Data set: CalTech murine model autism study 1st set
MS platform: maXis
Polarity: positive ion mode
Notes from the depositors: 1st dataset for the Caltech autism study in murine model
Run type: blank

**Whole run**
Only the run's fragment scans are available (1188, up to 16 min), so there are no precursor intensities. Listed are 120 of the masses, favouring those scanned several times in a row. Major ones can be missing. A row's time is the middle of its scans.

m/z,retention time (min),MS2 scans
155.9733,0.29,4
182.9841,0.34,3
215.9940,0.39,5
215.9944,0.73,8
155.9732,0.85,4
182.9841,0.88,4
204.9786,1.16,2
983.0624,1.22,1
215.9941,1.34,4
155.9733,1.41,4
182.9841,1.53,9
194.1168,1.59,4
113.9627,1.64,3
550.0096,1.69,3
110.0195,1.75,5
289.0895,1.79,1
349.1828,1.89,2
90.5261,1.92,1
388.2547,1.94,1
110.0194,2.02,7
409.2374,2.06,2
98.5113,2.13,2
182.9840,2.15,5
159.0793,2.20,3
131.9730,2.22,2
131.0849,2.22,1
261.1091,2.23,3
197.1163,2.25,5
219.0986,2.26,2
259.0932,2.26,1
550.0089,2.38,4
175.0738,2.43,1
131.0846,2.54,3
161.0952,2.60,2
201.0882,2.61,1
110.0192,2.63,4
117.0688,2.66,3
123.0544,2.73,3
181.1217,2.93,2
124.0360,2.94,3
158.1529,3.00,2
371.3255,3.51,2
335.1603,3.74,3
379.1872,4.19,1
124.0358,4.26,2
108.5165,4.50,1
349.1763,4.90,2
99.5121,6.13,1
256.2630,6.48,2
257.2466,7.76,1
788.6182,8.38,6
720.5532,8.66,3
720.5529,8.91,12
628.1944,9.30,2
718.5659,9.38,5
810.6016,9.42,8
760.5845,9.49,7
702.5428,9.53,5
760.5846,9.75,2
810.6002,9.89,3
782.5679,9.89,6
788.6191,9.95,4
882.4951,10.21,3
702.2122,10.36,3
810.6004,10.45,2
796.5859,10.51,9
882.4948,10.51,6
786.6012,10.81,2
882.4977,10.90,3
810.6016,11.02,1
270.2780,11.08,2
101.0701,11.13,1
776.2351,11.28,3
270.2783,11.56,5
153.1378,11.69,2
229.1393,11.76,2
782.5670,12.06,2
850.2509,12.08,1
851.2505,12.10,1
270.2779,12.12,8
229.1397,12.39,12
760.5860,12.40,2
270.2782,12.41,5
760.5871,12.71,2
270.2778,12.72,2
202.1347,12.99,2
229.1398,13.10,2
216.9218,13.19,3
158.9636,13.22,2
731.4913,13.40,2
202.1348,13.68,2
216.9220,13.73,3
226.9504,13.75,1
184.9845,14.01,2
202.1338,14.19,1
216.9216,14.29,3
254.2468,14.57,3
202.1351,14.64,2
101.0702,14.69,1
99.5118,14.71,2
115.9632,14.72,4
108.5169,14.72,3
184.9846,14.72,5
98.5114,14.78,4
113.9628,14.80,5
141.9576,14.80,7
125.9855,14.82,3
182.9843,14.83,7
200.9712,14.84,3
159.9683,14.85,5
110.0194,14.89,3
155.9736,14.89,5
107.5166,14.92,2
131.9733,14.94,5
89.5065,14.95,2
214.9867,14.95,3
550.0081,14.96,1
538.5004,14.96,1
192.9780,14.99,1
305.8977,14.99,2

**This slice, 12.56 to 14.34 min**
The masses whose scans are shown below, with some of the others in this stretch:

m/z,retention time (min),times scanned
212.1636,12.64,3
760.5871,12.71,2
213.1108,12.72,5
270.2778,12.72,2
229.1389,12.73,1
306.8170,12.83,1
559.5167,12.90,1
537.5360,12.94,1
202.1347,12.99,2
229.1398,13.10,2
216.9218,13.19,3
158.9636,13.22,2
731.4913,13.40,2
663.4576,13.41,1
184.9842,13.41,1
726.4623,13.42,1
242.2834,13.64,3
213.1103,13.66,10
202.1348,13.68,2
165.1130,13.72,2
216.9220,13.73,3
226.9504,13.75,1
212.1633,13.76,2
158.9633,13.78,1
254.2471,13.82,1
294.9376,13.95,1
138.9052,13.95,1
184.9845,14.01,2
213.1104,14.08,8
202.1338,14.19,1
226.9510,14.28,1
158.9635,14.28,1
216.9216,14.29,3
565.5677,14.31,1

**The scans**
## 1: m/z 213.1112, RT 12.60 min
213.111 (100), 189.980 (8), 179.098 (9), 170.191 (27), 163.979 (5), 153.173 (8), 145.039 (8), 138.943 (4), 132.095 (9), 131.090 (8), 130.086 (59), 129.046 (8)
No confident match or formula.

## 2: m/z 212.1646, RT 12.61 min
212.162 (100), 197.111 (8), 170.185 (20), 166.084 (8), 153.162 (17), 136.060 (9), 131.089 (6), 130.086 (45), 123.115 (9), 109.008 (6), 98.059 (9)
The ion is C12H22NO2+. This scan alone may not settle the call.
Peaks:
  212.162: precursor
  153.162: C11H21+
  130.086: C6H12NO2+
  123.115: C9H15+
  98.059: C5H8NO+
Possible structures for C12H21NO2 [M+H]+ (probability):
  1-cyclohexylpiperidine-2-carboxylic acid, O=C(O)C1CCCCN1C1CCCCC1 0.22
  1-(cyclohexylamino)cyclopentane-1-carboxylic acid, O=C(O)C1(NC2CCCCC2)CCCC1 0.18
  cyclohexyl piperidine-2-carboxylate, O=C(OC1CCCCC1)C1CCCCN1 0.04
  something else 0.56

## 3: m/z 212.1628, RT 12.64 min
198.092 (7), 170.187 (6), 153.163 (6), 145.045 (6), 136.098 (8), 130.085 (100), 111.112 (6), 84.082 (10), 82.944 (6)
The ion is C12H22NO2+. This scan alone may not settle the call.
Peaks:
  153.163: C11H21+
  130.085: C6H12NO2+
Possible structures for C12H21NO2 [M+H]+ (probability):
  1-cyclohexylpiperidine-2-carboxylic acid, O=C(O)C1CCCCN1C1CCCCC1 0.19
  1-(cyclohexylamino)cyclopentane-1-carboxylic acid, O=C(O)C1(NC2CCCCC2)CCCC1 0.16
  cyclohexyl piperidine-2-carboxylate, O=C(OC1CCCCC1)C1CCCCN1 0.04
  something else 0.61

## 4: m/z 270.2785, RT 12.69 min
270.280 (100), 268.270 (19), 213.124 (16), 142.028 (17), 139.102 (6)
Tentative composition C17H36NO+. This scan alone may not settle the call.

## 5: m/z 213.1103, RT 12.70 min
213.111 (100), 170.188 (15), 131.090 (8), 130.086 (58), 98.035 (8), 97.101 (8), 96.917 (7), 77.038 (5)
No confident match or formula.

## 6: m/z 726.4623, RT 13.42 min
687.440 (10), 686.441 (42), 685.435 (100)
Tentative formulas, best first: C35H68NO14+, score 0.48.

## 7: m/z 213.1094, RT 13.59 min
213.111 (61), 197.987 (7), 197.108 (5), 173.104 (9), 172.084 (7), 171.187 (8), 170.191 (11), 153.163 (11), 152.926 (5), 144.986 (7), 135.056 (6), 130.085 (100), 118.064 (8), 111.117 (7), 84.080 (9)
Unassigned.

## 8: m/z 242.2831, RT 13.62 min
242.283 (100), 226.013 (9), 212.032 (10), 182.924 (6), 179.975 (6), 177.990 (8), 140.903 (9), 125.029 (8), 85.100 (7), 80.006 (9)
Tentative composition C16H36N+.

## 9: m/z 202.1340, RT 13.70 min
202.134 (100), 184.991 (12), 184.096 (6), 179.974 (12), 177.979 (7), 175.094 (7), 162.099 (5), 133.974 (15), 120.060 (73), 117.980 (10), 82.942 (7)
Tentative composition C11H21ClN+. This scan alone may not settle the call. Much of the strong signal is not assigned to this ion.

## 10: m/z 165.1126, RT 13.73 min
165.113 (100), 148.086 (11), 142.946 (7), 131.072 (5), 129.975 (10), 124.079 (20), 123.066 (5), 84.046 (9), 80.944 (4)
Tentative composition C8H13N4+. This scan alone may not settle the call.

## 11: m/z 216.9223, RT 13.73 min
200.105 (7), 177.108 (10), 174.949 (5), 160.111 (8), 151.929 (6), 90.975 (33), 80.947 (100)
Likely salt cluster ion: C2H2O4ClNa4+.

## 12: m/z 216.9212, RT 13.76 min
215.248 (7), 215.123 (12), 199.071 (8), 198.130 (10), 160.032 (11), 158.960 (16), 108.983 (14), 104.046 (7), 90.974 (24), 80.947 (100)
Likely salt cluster ion: C2H2O4ClNa4+. This scan alone may not settle the call.

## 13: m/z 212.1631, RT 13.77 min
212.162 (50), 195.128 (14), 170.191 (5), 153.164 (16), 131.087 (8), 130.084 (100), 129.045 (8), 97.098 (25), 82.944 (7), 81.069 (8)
The ion is C12H22NO2+. This scan alone may not settle the call. Much of the strong signal is not assigned to this ion.

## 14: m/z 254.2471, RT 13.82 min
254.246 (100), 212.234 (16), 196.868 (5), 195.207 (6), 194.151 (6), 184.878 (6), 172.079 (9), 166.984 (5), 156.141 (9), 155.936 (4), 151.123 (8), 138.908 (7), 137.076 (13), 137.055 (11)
Tentative composition C16H32NO+. This scan alone may not settle the call.

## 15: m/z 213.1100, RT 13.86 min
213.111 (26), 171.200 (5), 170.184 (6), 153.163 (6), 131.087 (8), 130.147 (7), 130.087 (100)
Unknown.

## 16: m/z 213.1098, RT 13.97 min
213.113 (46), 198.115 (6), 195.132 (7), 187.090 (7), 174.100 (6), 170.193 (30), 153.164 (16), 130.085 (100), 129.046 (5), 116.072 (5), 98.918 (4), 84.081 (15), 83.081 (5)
Unknown.

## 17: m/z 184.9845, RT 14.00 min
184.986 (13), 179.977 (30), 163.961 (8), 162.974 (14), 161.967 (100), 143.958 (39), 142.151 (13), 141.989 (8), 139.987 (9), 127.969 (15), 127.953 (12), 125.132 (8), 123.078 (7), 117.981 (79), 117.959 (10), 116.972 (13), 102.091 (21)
Likely inorganic or metal-containing ion.

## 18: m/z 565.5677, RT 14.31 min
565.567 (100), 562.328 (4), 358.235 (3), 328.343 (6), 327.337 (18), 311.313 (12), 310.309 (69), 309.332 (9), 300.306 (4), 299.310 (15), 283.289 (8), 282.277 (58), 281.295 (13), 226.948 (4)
Likely N-[2-(hexadecanoylamino)ethyl]octadecanamide, CCCCCCCCCCCCCCCCCC(=O)NCCNC(=O)CCCCCCCCCCCCCCC or a close isomer (C36H72N2O2, [M+H]+). This scan alone may not settle the call.
Peaks:
  565.567: precursor
  327.337: C20H43N2O+
  310.309: C20H40NO+
  282.277: C18H36NO+
  281.295: C18H37N2+

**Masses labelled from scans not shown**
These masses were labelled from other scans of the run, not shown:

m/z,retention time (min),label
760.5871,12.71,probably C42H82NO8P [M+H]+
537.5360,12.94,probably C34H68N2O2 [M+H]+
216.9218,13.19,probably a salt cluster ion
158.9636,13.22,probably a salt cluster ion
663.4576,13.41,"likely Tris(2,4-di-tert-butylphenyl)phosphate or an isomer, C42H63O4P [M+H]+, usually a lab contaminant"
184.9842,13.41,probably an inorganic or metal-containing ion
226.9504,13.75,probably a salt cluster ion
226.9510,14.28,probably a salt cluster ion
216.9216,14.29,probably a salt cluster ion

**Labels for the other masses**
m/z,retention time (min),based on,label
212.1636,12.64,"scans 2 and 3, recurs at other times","probably C12H22NO2+ (perhaps background, or a peak's tail)"
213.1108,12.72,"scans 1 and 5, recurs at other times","unknown (perhaps background, or a peak's tail)"
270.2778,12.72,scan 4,tentatively C17H36NO+
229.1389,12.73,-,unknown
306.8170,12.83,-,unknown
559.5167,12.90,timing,probably [M+Na]+ of the molecule that gives 537.5360 (C34H68N2O2)
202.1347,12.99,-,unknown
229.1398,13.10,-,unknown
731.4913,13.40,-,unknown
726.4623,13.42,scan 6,unknown
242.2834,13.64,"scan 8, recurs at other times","tentatively C16H36N+ (perhaps background, or a peak's tail)"
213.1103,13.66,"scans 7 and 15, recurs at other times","unknown (perhaps background, or a peak's tail)"
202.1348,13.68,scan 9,tentatively C11H21ClN+ (the spectrum may be mixed)
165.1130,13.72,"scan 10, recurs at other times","tentatively C8H13N4+ (perhaps background, or a peak's tail)"
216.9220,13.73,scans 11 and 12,probably a salt cluster ion
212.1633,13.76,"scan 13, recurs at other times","probably C12H22NO2+ (the spectrum may be mixed) (perhaps background, or a peak's tail)"
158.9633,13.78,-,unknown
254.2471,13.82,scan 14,tentatively C16H32NO+
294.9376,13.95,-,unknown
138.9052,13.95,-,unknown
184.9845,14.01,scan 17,probably an inorganic or metal-containing ion
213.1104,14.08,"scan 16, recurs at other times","unknown (perhaps background, or a peak's tail)"
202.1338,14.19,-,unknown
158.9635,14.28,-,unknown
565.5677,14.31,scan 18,"likely N-[2-(hexadecanoylamino)ethyl]octadecanamide or an isomer, C36H72N2O2 [M+H]+, usually a lab contaminant"

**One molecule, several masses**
- At 12.94 min, 2 masses probably come from one molecule, C34H68N2O2: 537.5360 [M+H]+ and 559.5167 [M+Na]+.